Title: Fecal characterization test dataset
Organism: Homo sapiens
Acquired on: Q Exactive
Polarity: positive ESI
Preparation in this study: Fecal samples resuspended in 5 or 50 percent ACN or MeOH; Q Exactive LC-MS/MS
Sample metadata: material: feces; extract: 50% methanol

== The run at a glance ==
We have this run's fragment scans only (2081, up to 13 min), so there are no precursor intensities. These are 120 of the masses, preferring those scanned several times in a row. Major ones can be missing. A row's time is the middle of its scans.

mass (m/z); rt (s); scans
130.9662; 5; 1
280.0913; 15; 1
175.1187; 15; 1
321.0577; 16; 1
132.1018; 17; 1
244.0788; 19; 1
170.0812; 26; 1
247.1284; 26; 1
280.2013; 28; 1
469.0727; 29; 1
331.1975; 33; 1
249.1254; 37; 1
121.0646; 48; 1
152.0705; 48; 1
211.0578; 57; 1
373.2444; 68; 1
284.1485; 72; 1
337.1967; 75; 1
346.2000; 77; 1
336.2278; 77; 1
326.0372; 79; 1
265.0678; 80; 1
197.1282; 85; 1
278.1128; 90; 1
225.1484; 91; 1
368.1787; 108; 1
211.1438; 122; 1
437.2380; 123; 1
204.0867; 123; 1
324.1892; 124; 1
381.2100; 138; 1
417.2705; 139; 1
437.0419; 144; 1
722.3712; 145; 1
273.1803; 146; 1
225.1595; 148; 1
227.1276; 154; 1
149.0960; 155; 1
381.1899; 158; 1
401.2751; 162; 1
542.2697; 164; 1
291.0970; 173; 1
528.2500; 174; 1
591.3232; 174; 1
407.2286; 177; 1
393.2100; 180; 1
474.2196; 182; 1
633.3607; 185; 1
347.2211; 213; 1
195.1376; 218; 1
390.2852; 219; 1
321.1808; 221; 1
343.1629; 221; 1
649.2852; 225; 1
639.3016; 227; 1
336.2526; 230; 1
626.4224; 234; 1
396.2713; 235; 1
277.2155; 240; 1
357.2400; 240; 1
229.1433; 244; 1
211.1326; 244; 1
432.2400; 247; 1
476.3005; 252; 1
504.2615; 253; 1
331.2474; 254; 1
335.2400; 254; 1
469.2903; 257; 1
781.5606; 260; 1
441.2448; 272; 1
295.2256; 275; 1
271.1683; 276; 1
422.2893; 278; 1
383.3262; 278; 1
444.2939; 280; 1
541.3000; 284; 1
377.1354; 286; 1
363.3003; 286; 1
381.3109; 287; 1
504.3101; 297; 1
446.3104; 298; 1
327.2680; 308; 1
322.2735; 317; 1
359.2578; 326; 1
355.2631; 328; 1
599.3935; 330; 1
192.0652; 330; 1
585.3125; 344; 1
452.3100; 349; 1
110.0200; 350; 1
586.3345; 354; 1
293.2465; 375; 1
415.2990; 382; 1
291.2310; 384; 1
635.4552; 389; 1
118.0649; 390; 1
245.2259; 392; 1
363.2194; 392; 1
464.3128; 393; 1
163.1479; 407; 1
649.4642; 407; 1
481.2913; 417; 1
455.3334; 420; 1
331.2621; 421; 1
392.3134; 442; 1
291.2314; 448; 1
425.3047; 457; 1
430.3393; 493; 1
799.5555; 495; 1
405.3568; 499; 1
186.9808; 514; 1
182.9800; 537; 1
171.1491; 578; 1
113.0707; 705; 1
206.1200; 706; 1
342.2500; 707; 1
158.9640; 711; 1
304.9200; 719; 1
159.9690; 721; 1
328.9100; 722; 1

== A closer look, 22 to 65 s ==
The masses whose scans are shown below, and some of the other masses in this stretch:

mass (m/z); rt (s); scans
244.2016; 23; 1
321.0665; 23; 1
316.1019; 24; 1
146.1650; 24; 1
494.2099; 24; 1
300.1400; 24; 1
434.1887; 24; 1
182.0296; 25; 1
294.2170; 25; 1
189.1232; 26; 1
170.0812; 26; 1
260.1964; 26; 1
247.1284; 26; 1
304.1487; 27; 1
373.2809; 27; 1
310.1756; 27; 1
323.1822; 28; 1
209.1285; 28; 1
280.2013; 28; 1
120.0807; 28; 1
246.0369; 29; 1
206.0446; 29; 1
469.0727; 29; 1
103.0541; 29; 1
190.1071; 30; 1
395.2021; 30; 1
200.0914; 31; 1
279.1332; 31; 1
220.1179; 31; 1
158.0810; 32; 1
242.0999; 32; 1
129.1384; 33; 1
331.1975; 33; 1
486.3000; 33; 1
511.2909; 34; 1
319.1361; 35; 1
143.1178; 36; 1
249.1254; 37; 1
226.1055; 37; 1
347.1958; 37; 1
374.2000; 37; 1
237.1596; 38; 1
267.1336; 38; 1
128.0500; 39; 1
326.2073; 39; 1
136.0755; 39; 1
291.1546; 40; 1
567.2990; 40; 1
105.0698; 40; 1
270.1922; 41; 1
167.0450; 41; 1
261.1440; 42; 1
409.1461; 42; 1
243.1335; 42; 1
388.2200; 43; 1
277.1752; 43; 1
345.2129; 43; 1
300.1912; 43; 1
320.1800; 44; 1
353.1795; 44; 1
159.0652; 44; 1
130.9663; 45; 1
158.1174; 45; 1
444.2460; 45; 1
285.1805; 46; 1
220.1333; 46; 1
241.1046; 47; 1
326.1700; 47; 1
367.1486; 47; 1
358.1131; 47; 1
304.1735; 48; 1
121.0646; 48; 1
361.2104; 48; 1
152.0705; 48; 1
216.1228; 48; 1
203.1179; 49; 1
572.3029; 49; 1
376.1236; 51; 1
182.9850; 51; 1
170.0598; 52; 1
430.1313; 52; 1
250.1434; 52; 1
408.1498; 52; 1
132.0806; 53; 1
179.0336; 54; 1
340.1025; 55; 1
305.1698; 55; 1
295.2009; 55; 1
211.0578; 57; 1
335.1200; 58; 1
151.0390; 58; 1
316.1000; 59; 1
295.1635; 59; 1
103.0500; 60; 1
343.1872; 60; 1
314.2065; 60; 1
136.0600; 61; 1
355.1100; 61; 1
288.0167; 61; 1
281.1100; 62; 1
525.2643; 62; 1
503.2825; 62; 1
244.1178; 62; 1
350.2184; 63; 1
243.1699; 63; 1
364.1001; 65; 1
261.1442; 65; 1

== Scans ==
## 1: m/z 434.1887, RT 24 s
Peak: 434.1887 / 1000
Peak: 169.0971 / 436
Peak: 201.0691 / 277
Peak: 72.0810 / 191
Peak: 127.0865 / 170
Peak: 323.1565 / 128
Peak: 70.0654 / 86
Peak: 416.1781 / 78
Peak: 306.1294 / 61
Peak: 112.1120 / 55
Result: Ion C17H32N5O4S2+, likely [M+H]+ of C17H31N5O4S2; structure open. Class: Carboxylic acids and derivatives.
Peak formulas, by exact mass: 70.0654 = C4H8N+ | 72.0810 = C4H10N+ | 112.1120 = C7H14N+ | 127.0865 = C6H11N2O+ | 169.0971 = C8H13N2O2+ | 306.1294 = C12H24N3O2S2+ | 323.1565 = C12H27N4O2S2+ | 416.1781 = C17H30N5O3S2+ | 434.1887 = C17H32N5O4S2+ precursor

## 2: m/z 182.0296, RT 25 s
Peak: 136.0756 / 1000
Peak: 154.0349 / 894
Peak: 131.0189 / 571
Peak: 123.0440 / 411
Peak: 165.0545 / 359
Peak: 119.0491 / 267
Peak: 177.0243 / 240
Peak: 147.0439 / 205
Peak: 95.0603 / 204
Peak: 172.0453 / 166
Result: Likely inorganic or metal-containing ion. A better scan would help confirm this.

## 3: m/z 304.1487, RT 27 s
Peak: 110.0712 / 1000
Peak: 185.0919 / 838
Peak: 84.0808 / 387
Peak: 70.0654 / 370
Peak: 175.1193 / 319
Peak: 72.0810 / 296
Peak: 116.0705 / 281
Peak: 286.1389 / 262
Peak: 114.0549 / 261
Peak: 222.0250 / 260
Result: Ion C12H22N3O6+, likely [M+H]+ of C12H21N3O6; structure open.
Peak formulas, by exact mass: 70.0654 = C4H8N+ | 72.0810 = C4H10N+ | 84.0808 = C5H10N+ | 110.0712 = C5H8N3+ | 114.0549 = C5H8NO2+ | 116.0705 = C5H10NO2+ | 185.0919 = C8H13N2O3+ | 286.1389 = C12H20N3O5+

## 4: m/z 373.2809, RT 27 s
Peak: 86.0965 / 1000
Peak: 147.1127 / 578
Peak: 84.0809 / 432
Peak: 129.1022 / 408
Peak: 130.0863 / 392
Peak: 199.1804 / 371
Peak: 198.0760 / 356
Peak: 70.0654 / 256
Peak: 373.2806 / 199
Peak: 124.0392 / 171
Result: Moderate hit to isoleucylisoleucyllysine, CCC(C)C(N)C(=O)NC(C(=O)NC(CCCCN)C(=O)O)C(C)CC; C18H36N4O4 as [M+H]+. The formula is firmer than the structure. Compound class: Organic Polymers / Polypeptides.
Peak formulas, by exact mass: 70.0654 = C4H8N+ | 84.0809 = C5H10N+ | 86.0965 = C5H12N+ | 129.1022 = C6H13N2O+ | 130.0863 = C6H12NO2+ | 147.1127 = C6H15N2O2+ | 199.1804 = C11H23N2O+ | 373.2806 = C18H37N4O4+ precursor

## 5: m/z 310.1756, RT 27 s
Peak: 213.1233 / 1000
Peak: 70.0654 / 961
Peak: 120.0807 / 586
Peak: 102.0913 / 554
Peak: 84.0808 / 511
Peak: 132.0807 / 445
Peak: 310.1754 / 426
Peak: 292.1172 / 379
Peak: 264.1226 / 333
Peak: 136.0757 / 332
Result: Tentatively Pro-Pro-Pro, O=C(O)C1CCCN1C(=O)C1CCCN1C(=O)C1CCCN1 or a related isomer (C15H23N3O4, [M+H]+).
Peak formulas, by exact mass: 70.0654 = C4H8N+ | 84.0808 = C5H10N+ | 102.0913 = C5H12NO+ | 120.0807 = C8H10N+ | 132.0807 = C9H10N+ | 136.0757 = C8H10NO+ | 213.1233 = C10H17N2O3+ | 264.1226 = C14H18NO4+ | 310.1754 = C15H24N3O4+ precursor

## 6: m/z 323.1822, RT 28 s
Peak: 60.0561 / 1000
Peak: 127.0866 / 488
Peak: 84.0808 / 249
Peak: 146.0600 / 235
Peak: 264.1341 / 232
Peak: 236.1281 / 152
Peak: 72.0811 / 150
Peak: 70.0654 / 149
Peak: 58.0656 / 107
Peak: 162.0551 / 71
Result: Small ions: 127.0866 C6H11N2O+, 84.0808 C5H10N+, 72.0811 C4H10N+, 70.0654 C4H8N+, 58.0656 C3H8N+. Often a marker: 84.0808 (lysine or pipecolate immonium); isomers are possible. Tentative formulas, best first: C14H23N6O3+ 0.33.

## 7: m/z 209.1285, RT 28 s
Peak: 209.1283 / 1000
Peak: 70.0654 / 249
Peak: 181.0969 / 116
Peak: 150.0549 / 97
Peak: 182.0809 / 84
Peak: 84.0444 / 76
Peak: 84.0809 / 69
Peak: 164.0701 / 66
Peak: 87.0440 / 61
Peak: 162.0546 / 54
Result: The ion is C11H17N2O2+.
Peak formulas, by exact mass: 70.0654 = C4H8N+ | 84.0444 = C4H6NO+ | 84.0809 = C5H10N+ | 87.0440 = C4H7O2+ | 150.0549 = C8H8NO2+ | 164.0701 = C9H10NO2+ | 181.0969 = C9H13N2O2+ | 209.1283 = C11H17N2O2+ precursor

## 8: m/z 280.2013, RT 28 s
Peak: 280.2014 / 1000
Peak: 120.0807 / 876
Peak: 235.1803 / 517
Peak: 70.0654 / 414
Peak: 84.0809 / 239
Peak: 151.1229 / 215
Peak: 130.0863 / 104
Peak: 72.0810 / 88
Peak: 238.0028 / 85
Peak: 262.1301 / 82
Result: Mass differences fit CH3NO to 235.1803. Small ions: 151.1229 C9H15N2+, 130.0863 C6H12NO2+, 120.0807 C8H10N+, 84.0809 C5H10N+, 72.0810 C4H10N+, 70.0654 C4H8N+. Often a marker: 120.0807 (phenylalanine immonium), 84.0809 (lysine or pipecolate immonium), 70.0654 (proline immonium); isomers are possible. Tentative formulas, best first: C15H26N3O2+ 0.39.

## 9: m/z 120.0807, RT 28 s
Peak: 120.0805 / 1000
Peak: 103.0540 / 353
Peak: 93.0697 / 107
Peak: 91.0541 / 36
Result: The ion is C8H10N+.
Peak formulas, by exact mass: 91.0541 = C7H7+ | 93.0697 = C7H9+ | 103.0540 = C8H7+ | 120.0805 = C8H10N+ precursor

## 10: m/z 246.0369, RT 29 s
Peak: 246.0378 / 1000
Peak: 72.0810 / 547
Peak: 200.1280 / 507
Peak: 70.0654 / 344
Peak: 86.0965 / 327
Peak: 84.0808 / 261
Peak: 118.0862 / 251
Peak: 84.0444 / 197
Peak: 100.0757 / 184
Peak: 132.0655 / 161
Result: The ion is C10H9NNaO5+. This ion alone may not settle the call. Some main peaks are unassigned, so the spectrum may be mixed.

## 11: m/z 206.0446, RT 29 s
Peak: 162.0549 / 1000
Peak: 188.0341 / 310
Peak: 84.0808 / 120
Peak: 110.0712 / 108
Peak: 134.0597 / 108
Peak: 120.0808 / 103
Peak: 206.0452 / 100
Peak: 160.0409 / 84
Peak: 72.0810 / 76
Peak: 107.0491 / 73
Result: Ion C10H8NO4+, likely [M+H]+ of C10H7NO4; structure open.
Peak formulas, by exact mass: 107.0491 = C7H7O+ | 134.0597 = C8H8NO+ | 162.0549 = C9H8NO2+ | 188.0341 = C10H6NO3+ | 206.0452 = C10H8NO4+ precursor

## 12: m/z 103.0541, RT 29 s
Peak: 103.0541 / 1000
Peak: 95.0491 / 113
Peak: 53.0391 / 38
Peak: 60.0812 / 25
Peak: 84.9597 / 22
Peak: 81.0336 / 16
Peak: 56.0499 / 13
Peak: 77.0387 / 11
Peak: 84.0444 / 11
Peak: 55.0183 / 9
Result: The ion is C8H7+. A better scan would help confirm this.

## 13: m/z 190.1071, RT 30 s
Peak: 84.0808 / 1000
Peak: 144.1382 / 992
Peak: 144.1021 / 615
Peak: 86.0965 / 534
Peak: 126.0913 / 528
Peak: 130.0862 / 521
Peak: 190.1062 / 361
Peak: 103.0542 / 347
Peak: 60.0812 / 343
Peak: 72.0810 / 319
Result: The ion is C8H16NO4+.
Peak formulas, by exact mass: 60.0812 = C3H10N+ | 72.0810 = C4H10N+ | 84.0808 = C5H10N+ | 86.0965 = C5H12N+ | 126.0913 = C7H12NO+ | 130.0862 = C6H12NO2+ | 144.1021 = C7H14NO2+ | 190.1062 = C8H16NO4+ precursor

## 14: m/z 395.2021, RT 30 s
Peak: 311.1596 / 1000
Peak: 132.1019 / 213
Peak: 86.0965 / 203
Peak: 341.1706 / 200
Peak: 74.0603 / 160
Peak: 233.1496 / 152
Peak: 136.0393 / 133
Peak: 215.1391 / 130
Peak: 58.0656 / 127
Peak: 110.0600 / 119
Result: Ion C16H31N2O9+, likely [M+H]+ of C16H30N2O9; structure open. Class: Carboxylic acids and derivatives.
Peak formulas, by exact mass: 58.0656 = C3H8N+ | 74.0603 = C3H8NO+ | 86.0965 = C5H12N+ | 110.0600 = C6H8NO+ | 132.1019 = C6H14NO2+ | 136.0393 = C7H6NO2+ | 215.1391 = C10H19N2O3+ | 233.1496 = C10H21N2O4+ | 311.1596 = C15H23N2O5+ | 341.1706 = C16H25N2O6+

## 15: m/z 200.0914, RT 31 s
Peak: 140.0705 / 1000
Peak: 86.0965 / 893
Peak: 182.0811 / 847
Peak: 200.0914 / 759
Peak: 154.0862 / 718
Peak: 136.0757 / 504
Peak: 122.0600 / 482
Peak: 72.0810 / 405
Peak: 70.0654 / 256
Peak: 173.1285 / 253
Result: Ion C9H14NO4+, likely [M+H]+ of C9H13NO4; structure open.
Peak formulas, by exact mass: 70.0654 = C4H8N+ | 72.0810 = C4H10N+ | 86.0965 = C5H12N+ | 122.0600 = C7H8NO+ | 136.0757 = C8H10NO+ | 140.0705 = C7H10NO2+ | 154.0862 = C8H12NO2+ | 182.0811 = C9H12NO3+ | 200.0914 = C9H14NO4+ precursor

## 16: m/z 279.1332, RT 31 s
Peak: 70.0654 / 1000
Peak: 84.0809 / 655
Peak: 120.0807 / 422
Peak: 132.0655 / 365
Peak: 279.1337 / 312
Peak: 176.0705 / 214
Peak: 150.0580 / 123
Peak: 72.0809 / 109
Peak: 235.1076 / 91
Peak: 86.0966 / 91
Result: The ion is C14H19N2O4+. This ion alone may not settle the call.
Peak formulas, by exact mass: 70.0654 = C4H8N+ | 72.0809 = C4H10N+ | 84.0809 = C5H10N+ | 86.0966 = C5H12N+ | 120.0807 = C8H10N+ | 132.0655 = C5H10NO3+ | 176.0705 = C10H10NO2+ | 235.1076 = C12H15N2O3+ | 279.1337 = C14H19N2O4+ precursor

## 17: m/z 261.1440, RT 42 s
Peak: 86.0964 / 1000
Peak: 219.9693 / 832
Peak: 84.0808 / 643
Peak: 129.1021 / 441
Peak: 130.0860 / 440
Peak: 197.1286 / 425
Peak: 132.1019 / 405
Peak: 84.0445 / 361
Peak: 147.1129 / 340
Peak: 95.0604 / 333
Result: Ion C11H21N2O5+, likely [M+H]+ of C11H20N2O5; structure open. Class: Carboxylic acids and derivatives.
Peak formulas, by exact mass: 84.0445 = C4H6NO+ | 84.0808 = C5H10N+ | 86.0964 = C5H12N+ | 95.0604 = C5H7N2+ | 129.1021 = C6H13N2O+ | 130.0860 = C6H12NO2+ | 132.1019 = C6H14NO2+ | 147.1129 = C6H15N2O2+ | 197.1286 = C10H17N2O2+

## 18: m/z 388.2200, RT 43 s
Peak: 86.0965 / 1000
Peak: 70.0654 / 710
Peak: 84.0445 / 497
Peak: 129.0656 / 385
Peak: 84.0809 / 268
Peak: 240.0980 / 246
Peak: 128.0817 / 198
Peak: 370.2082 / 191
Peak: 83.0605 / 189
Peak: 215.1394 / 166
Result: Tentatively Gln-Gln-Leu, CC(C)CC(NC(=O)C(CCC(N)=O)NC(=O)C(N)CCC(N)=O)C(=O)O or a related isomer (C16H29N5O6, [M+H]+). Class: Polypeptides.
Peak formulas, by exact mass: 70.0654 = C4H8N+ | 83.0605 = C4H7N2+ | 84.0445 = C4H6NO+ | 84.0809 = C5H10N+ | 86.0965 = C5H12N+ | 128.0817 = C5H10N3O+ | 129.0656 = C5H9N2O2+ | 215.1394 = C10H19N2O3+ | 240.0980 = C10H14N3O4+ | 370.2082 = C16H28N5O5+
Structure candidates for C16H29N5O6 [M+H]+, most likely first: Gln-Gln-Leu, CC(C)CC(NC(=O)C(CCC(N)=O)NC(=O)C(N)CCC(N)=O)C(=O)O, p=0.43 | Gln-Gln-Ile, CCC(C)C(NC(=O)C(CCC(N)=O)NC(=O)C(N)CCC(N)=O)C(=O)O, p=0.10 | something else, p=0.47

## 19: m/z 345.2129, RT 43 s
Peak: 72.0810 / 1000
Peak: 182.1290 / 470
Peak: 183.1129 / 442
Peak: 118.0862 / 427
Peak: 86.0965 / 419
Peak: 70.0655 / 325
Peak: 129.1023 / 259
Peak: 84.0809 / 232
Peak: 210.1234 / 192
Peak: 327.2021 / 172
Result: Tentatively Gln-Val-Val, CC(C)C(NC(=O)C(NC(=O)C(N)CCC(N)=O)C(C)C)C(=O)O or a related isomer (C15H28N4O5, [M+H]+).
Peak formulas, by exact mass: 70.0655 = C4H8N+ | 72.0810 = C4H10N+ | 84.0809 = C5H10N+ | 86.0965 = C5H12N+ | 118.0862 = C5H12NO2+ | 129.1023 = C6H13N2O+ | 182.1290 = C9H16N3O+ | 183.1129 = C9H15N2O2+ | 210.1234 = C10H16N3O2+ | 327.2021 = C15H27N4O4+
Structure candidates for C15H28N4O5 [M+H]+, most likely first: Gln-Val-Val, CC(C)C(NC(=O)C(NC(=O)C(N)CCC(N)=O)C(C)C)C(=O)O, p=0.39 | something else, p=0.61

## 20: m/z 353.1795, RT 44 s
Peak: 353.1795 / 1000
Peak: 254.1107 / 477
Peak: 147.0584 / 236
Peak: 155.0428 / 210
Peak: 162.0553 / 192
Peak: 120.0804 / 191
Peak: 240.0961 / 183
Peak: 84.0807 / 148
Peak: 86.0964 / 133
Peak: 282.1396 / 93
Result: Tentatively Asn-Val-Val, CC(C)C(NC(=O)C(NC(=O)C(N)CC(N)=O)C(C)C)C(=O)O or a related isomer (C14H26N4O5, [M+Na]+). This ion alone may not settle the call.
Peak formulas, by exact mass: 84.0807 = C5H10N+ | 86.0964 = C5H12N+ | 120.0804 = C8H10N+ | 155.0428 = C4H8N2NaO3+ | 162.0553 = C9H8NO2+ | 240.0961 = C8H15N3NaO4+ | 254.1107 = C9H17N3NaO4+ | 353.1795 = C14H26N4NaO5+ precursor

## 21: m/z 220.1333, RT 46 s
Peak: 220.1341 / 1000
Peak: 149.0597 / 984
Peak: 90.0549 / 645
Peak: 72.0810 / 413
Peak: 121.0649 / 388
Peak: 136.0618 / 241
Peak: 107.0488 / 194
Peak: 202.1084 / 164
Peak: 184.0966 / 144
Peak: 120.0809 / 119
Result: Ion C13H18NO2+, likely [M+H]+ of C13H17NO2; structure open.
Peak formulas, by exact mass: 72.0810 = C4H10N+ | 90.0549 = C3H8NO2+ | 107.0488 = C7H7O+ | 120.0809 = C8H10N+ | 121.0649 = C8H9O+ | 149.0597 = C9H9O2+ | 220.1341 = C13H18NO2+ precursor

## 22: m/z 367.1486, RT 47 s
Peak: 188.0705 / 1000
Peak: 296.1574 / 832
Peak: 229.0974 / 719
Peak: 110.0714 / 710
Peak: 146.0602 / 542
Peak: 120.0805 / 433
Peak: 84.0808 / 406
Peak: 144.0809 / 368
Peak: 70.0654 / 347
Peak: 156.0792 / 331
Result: Tentatively 1-beta-D-Glucopyranosyl-L-tryptophan, NC(Cc1cn(C2OC(CO)C(O)C(O)C2O)c2ccccc12)C(=O)O or a related isomer (C17H22N2O7, [M+H]+).
Peak formulas, by exact mass: 70.0654 = C4H8N+ | 84.0808 = C5H10N+ | 120.0805 = C8H10N+ | 144.0809 = C10H10N+ | 146.0602 = C9H8NO+ | 188.0705 = C11H10NO2+ | 229.0974 = C13H13N2O2+
Structure candidates for C17H22N2O7 [M+H]+, most likely first: 1-beta-D-Glucopyranosyl-L-tryptophan, NC(Cc1cn(C2OC(CO)C(O)C(O)C2O)c2ccccc12)C(=O)O, p=0.36 | Tryptophan 2-C-mannoside, NC(Cc1c(C2OC(CO)C(O)C(O)C2O)[nH]c2ccccc12)C(=O)O, p=0.03 | something else, p=0.61

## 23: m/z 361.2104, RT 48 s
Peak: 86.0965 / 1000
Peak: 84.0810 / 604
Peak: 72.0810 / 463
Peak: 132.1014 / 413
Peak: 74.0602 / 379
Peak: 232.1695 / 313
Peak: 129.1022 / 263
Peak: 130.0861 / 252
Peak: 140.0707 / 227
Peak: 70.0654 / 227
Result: Tentative formulas, best first: C20H29N2O4+ 0.63. The first would be C20H28N2O4 as [M+H]+. Assuming C20H29N2O4+: fragments: 232.1695 C15H22NO+, 140.0707 C7H10NO2+, 132.1014 C6H14NO2+, 130.0861 C6H12NO2+, 129.1022 C6H13N2O+, 86.0965 C5H12N+, 84.0810 C5H10N+, 74.0602 C3H8NO+, 72.0810 C4H10N+, 70.0654 C4H8N+.

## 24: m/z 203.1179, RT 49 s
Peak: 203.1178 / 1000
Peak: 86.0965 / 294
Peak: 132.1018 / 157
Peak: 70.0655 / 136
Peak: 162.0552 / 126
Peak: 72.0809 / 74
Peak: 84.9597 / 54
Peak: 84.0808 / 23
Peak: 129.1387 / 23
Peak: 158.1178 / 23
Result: Tentative composition C12H15N2O+. A better scan would help confirm this.

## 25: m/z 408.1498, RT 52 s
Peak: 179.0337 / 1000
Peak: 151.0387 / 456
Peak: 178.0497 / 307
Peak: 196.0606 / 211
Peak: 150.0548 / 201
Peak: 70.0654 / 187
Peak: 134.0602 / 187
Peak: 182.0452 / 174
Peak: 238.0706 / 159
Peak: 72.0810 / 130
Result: Ion C16H26NO11+, likely [M+H]+ of C16H25NO11; structure open. Class: Organooxygen compounds.
Peak formulas, by exact mass: 70.0654 = C4H8N+ | 72.0810 = C4H10N+ | 134.0602 = C8H8NO+ | 150.0548 = C8H8NO2+ | 151.0387 = C8H7O3+ | 178.0497 = C9H8NO3+ | 179.0337 = C9H7O4+ | 182.0452 = C8H8NO4+ | 196.0606 = C9H10NO4+
Structure candidates for C16H25NO11 [M+H]+, most likely first: COC1(C(=O)O)CC(O)C(NC(C)=O)C(C(OC(C)=O)C(O)COC(C)=O)O1 (in silico), p=0.08 | COC1(C(=O)O)CC(OC(C)=O)C(NC(C)=O)C(C(O)C(O)COC(C)=O)O1, p=0.04 | something else, p=0.88

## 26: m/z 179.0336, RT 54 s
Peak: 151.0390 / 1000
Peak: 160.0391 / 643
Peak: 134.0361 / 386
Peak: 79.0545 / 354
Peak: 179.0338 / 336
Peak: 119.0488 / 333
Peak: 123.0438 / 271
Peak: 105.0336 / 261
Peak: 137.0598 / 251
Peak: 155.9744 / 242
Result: Ion C9H7O4+, likely [M+H]+ of C9H6O4; structure open.
Peak formulas, by exact mass: 79.0545 = C6H7+ | 105.0336 = C7H5O+ | 123.0438 = C7H7O2+ | 134.0361 = C8H6O2+• | 151.0390 = C8H7O3+ | 179.0338 = C9H7O4+ precursor

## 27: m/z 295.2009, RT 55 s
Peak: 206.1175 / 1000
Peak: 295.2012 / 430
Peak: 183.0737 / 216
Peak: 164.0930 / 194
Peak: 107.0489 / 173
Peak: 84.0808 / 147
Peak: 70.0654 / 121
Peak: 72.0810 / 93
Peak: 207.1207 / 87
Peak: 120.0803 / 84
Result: Tentative formulas, best first: C16H27N2O3+ 0.89. The first would be C16H26N2O3 as [M+H]+. Assuming C16H27N2O3+: peaks explained: 206.1175 C12H16NO2+, 120.0803 C8H10N+, 107.0489 C7H7O+, 84.0808 C5H10N+, 72.0810 C4H10N+, 70.0654 C4H8N+.

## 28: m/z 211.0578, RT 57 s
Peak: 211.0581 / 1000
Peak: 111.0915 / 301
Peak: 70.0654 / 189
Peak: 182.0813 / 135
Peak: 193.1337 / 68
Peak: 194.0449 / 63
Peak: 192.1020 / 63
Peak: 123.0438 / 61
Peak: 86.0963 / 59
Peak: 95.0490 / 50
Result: Small ions: 95.0490 C6H7O+.

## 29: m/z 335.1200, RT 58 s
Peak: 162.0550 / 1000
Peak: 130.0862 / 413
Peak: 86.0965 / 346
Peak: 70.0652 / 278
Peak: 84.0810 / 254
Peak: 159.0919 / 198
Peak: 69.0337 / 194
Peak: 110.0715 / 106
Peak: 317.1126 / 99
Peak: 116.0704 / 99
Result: Small ions: 159.0919 C10H11N2+, 130.0862 C6H12NO2+, 116.0704 C5H10NO2+, 110.0715 C5H8N3+, 86.0965 C5H12N+, 84.0810 C5H10N+, 70.0652 C4H8N+, 69.0337 C4H5O+. Often a marker: 159.0919 (tryptophan immonium), 86.0965 (leucine or isoleucine immonium), 84.0810 (lysine or pipecolate immonium); isomers are possible. Tentative formulas, best first: C12H23N4O3S2+ 0.09.

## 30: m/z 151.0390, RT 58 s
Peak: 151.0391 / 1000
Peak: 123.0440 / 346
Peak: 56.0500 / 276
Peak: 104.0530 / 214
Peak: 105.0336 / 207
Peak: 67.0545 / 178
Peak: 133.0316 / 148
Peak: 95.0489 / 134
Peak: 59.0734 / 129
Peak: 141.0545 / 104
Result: The ion is C8H7O3+.

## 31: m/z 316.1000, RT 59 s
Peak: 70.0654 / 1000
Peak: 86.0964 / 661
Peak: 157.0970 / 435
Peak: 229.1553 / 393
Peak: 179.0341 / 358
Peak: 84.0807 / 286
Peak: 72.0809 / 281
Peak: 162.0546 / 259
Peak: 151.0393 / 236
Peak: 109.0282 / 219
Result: Small ions: 157.0970 C7H13N2O2+, 109.0282 C6H5O2+, 86.0964 C5H12N+, 84.0807 C5H10N+, 72.0809 C4H10N+, 70.0654 C4H8N+. Often a marker: 86.0964 (leucine or isoleucine immonium), 84.0807 (lysine or pipecolate immonium), 70.0654 (proline immonium); isomers are possible.

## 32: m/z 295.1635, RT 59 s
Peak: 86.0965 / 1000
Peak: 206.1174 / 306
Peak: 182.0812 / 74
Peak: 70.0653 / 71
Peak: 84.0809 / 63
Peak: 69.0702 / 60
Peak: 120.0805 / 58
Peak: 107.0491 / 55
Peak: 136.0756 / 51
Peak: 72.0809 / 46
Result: Ion C15H23N2O4+, likely [M+H]+ of C15H22N2O4; structure open. Class: Carboxylic acids and derivatives.
Peak formulas, by exact mass: 69.0702 = C5H9+ | 70.0653 = C4H8N+ | 72.0809 = C4H10N+ | 84.0809 = C5H10N+ | 86.0965 = C5H12N+ | 107.0491 = C7H7O+ | 120.0805 = C8H10N+ | 136.0756 = C8H10NO+ | 182.0812 = C9H12NO3+ | 206.1174 = C12H16NO2+
Structure candidates for C15H22N2O4 [M+H]+, most likely first: Ile-Tyr, CCC(C)C(N)C(=O)NC(Cc1ccc(O)cc1)C(=O)O, p=0.07 | H-Leu-Tyr-OH, CC(C)CC(N)C(=O)NC(Cc1ccc(O)cc1)C(=O)O, p=0.05 | something else, p=0.88

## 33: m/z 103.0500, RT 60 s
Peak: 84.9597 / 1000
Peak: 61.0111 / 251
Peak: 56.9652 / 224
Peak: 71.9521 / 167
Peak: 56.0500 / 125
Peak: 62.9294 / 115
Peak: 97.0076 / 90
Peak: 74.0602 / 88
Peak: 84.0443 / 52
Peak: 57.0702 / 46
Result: Tentative composition C3H7N2O2+. Some main peaks are unassigned, so the spectrum may be mixed.

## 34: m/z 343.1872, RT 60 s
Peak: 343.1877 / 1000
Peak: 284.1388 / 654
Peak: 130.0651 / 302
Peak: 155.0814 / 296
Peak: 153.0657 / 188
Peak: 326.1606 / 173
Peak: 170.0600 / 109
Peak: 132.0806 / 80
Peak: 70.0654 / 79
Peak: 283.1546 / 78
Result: Tentatively NC(N)=NCCCC1NC(=O)C(Cc2c[nH]c3ccccc23)NC1=O or a related isomer (C17H22N6O2, [M+H]+). Class: Indoles and derivatives.
Peak formulas, by exact mass: 70.0654 = C4H8N+ | 130.0651 = C9H8N+ | 132.0806 = C9H10N+ | 153.0657 = C7H9N2O2+ | 155.0814 = C7H11N2O2+ | 170.0600 = C11H8NO+ | 283.1546 = C16H19N4O+ | 284.1388 = C16H18N3O2+ | 326.1606 = C17H20N5O2+ | 343.1877 = C17H23N6O2+ precursor

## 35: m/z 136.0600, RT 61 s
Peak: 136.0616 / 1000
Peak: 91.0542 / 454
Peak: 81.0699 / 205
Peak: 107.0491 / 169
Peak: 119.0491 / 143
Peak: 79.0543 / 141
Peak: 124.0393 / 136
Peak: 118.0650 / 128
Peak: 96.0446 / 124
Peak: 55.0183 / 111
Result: Unassigned.

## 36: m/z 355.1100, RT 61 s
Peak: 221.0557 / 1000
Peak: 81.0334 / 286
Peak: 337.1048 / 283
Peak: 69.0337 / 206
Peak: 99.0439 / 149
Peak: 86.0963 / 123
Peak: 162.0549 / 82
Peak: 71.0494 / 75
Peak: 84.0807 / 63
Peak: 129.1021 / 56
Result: Small ions: 129.1021 C6H13N2O+, 99.0439 C5H7O2+, 86.0963 C5H12N+, 84.0807 C5H10N+, 81.0334 C5H5O+, 71.0494 C4H7O+, 69.0337 C4H5O+. Tentative formulas, best first: C13H20N2NaO8+ 0.14.

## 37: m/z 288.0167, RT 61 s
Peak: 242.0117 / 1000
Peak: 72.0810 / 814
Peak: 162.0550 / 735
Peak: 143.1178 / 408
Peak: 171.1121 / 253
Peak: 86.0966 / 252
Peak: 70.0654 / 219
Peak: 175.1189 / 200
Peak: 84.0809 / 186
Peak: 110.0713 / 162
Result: The ion is C10H10NO7S+. A better scan would help confirm this.

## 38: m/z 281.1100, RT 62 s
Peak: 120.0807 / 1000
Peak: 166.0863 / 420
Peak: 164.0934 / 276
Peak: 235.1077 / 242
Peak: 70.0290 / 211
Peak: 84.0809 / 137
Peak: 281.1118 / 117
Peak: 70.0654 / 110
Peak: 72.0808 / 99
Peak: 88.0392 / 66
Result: Tentatively Asp-Phe, NC(CC(=O)O)C(=O)NC(Cc1ccccc1)C(=O)O or a related isomer (C13H16N2O5, [M+H]+).
Peak formulas, by exact mass: 70.0290 = C3H4NO+ | 70.0654 = C4H8N+ | 72.0808 = C4H10N+ | 84.0809 = C5H10N+ | 88.0392 = C3H6NO2+ | 120.0807 = C8H10N+ | 164.0934 = C9H12N2O+• | 166.0863 = C9H12NO2+ | 235.1077 = C12H15N2O3+ | 281.1118 = C13H17N2O5+ precursor
Structure candidates for C13H16N2O5 [M+H]+, most likely first: Asp-Phe, NC(CC(=O)O)C(=O)NC(Cc1ccccc1)C(=O)O, p=0.36 | H-phe-asp-oh, NC(Cc1ccccc1)C(=O)NC(CC(=O)O)C(=O)O, p=0.04 | something else, p=0.60

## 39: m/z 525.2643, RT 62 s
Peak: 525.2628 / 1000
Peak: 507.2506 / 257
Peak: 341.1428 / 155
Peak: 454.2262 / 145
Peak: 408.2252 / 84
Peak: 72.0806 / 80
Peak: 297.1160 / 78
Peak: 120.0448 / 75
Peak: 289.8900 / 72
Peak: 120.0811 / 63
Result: Tentative composition C21H38N6NaO8+. This ion alone may not settle the call.
Peak formulas, by exact mass: 72.0806 = C4H10N+ | 120.0448 = C7H6NO+ | 120.0811 = C8H10N+ | 408.2252 = C19H30N5O5+ | 454.2262 = C18H33N5NaO7+ | 525.2628 = C21H38N6NaO8+ precursor

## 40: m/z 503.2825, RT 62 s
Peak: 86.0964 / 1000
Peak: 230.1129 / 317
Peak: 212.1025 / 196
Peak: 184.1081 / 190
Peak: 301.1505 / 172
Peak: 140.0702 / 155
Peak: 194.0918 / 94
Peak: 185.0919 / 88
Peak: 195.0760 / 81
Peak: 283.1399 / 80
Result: Ion C21H39N6O8+, likely [M+H]+ of C21H38N6O8; structure open. A better scan would help confirm this.
Peak formulas, by exact mass: 86.0964 = C5H12N+ | 140.0702 = C7H10NO2+ | 184.1081 = C8H14N3O2+ | 185.0919 = C8H13N2O3+ | 194.0918 = C9H12N3O2+ | 195.0760 = C9H11N2O3+ | 212.1025 = C9H14N3O3+ | 230.1129 = C9H16N3O4+ | 283.1399 = C12H19N4O4+ | 301.1505 = C12H21N4O5+

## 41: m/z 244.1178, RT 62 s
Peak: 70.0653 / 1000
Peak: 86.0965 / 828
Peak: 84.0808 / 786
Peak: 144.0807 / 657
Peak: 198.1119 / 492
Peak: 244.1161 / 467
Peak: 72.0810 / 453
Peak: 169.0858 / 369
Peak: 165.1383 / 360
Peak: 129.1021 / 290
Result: Ion C11H18NO5+, likely [M+H]+ of C11H17NO5; structure open. Class: Carboxylic acids and derivatives.
Peak formulas, by exact mass: 70.0653 = C4H8N+ | 72.0810 = C4H10N+ | 84.0808 = C5H10N+ | 86.0965 = C5H12N+ | 144.0807 = C10H10N+ | 169.0858 = C9H13O3+ | 198.1119 = C10H16NO3+ | 244.1161 = C11H18NO5+ precursor

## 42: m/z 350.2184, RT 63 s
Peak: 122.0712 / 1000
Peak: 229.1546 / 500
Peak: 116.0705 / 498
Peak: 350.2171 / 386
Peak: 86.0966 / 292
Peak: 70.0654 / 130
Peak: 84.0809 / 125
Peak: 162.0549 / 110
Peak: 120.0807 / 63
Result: Tentative formulas, best first: C17H28N5O3+ 0.62. The first would be C17H27N5O3 as [M+H]+. Assuming C17H28N5O3+: peaks explained: 229.1546 C11H21N2O3+, 162.0549 C9H8NO2+, 122.0712 C6H8N3+, 120.0807 C8H10N+, 116.0705 C5H10NO2+, 86.0966 C5H12N+, 84.0809 C5H10N+, 70.0654 C4H8N+.

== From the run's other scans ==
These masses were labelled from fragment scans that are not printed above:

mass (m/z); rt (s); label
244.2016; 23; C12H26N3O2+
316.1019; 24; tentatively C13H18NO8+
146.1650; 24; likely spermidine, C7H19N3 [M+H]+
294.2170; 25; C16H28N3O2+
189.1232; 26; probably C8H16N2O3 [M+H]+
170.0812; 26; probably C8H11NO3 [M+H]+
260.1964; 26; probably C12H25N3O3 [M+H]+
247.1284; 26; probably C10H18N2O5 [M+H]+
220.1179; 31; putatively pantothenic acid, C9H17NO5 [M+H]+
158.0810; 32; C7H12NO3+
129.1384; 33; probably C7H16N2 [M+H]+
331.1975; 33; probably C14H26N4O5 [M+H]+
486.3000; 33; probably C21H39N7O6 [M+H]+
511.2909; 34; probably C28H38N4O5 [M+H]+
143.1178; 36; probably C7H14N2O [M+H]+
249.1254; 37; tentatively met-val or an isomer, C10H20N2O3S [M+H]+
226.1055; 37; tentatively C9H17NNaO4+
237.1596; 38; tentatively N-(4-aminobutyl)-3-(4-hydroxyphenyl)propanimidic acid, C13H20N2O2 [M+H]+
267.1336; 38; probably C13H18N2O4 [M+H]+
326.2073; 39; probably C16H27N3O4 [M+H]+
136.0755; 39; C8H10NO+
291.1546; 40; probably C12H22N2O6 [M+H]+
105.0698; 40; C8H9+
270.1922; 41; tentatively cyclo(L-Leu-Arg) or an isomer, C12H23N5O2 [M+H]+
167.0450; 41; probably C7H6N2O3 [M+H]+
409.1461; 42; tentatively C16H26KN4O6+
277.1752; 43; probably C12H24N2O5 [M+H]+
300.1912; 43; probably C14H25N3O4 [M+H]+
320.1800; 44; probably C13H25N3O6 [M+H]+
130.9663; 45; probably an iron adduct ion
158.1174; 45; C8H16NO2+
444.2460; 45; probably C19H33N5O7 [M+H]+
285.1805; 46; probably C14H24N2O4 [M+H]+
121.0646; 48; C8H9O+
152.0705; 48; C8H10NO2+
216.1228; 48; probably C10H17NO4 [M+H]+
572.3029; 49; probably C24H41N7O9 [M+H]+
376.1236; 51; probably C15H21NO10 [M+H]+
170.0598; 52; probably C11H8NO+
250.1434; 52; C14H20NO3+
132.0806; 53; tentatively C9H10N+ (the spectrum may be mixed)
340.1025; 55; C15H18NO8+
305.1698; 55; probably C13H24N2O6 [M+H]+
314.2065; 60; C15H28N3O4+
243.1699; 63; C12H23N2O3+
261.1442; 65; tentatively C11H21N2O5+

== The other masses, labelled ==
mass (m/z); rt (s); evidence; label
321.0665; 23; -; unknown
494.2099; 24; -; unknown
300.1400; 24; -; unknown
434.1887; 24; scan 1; probably C17H31N5O4S2 [M+H]+
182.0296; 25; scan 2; probably an inorganic or metal-containing ion
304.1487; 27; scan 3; probably C12H21N3O6 [M+H]+
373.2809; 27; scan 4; tentatively isoleucylisoleucyllysine or an isomer, C18H36N4O4 [M+H]+
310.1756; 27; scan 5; tentatively Pro-Pro-Pro or an isomer, C15H23N3O4 [M+H]+
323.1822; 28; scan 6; unknown
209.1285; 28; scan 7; C11H17N2O2+
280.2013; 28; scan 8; unknown
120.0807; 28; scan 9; C8H10N+
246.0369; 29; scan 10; probably C10H9NNaO5+ (the spectrum may be mixed)
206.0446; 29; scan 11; probably C10H7NO4 [M+H]+
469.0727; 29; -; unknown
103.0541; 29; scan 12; probably C8H7+
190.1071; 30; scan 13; C8H16NO4+
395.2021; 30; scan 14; probably C16H30N2O9 [M+H]+
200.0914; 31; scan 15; probably C9H13NO4 [M+H]+
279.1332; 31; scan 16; probably C14H19N2O4+
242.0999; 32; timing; probably [M+Na]+ of the molecule that gives 220.1179 (putatively pantothenic acid)
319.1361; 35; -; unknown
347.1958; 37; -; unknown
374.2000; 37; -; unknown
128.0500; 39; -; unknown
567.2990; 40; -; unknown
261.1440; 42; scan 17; probably C11H20N2O5 [M+H]+
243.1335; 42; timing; probably [M+H-H2O]+ of the molecule that gives 261.1440 (C11H20N2O5)
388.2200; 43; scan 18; tentatively Gln-Gln-Leu or an isomer, C16H29N5O6 [M+H]+
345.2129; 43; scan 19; tentatively Gln-Val-Val or an isomer, C15H28N4O5 [M+H]+
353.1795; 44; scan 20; tentatively Asn-Val-Val or an isomer, C14H26N4O5 [M+Na]+
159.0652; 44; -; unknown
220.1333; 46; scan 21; probably C13H17NO2 [M+H]+
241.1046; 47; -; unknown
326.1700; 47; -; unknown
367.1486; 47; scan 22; tentatively 1-beta-D-Glucopyranosyl-L-tryptophan or an isomer, C17H22N2O7 [M+H]+
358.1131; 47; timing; probably [M+H-H2O]+ of the molecule that gives 376.1236 (C15H21NO10)
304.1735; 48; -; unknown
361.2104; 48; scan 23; unknown
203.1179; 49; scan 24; tentatively C12H15N2O+
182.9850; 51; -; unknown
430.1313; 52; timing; probably [M+Na]+ of the molecule that gives 408.1498 (C16H25NO11)
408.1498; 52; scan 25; probably C16H25NO11 [M+H]+
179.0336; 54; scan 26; probably C9H6O4 [M+H]+
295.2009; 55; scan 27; unknown
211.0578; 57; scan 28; unknown
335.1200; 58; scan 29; unknown
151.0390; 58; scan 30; probably C8H7O3+
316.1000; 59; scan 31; unknown
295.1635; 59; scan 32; probably C15H22N2O4 [M+H]+
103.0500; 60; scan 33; tentatively C3H7N2O2+ (the spectrum may be mixed)
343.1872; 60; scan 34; tentatively NC(N)=NCCCC1NC(=O)C(Cc2c[nH]c3ccccc23)NC1=O or an isomer, C17H22N6O2 [M+H]+
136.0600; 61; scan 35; unknown
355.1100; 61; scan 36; unknown
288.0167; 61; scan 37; probably C10H10NO7S+
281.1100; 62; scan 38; tentatively Asp-Phe or an isomer, C13H16N2O5 [M+H]+
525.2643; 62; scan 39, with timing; probably [M+Na]+ of the molecule that gives 503.2825 (C21H38N6O8)
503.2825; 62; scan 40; probably C21H38N6O8 [M+H]+
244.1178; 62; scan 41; probably C11H17NO5 [M+H]+
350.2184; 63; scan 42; unknown
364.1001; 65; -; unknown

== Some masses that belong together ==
- At 31 s, 2 masses probably come from one molecule, putatively pantothenic acid (C9H17NO5): 220.1179 [M+H]+ and 242.0999 [M+Na]+.
- At 42 s, 2 masses probably come from one molecule, C11H20N2O5: 261.1440 [M+H]+ and 243.1335 [M+H-H2O]+.
- At 51 s, 2 masses probably come from one molecule, C15H21NO10: 376.1236 [M+H]+ and 358.1131 [M+H-H2O]+.
- At 52 s, 2 masses probably come from one molecule, C16H25NO11: 408.1498 [M+H]+ and 430.1313 [M+Na]+.
- At 62 s, 2 masses probably come from one molecule, C21H38N6O8: 503.2825 [M+H]+ and 525.2643 [M+Na]+.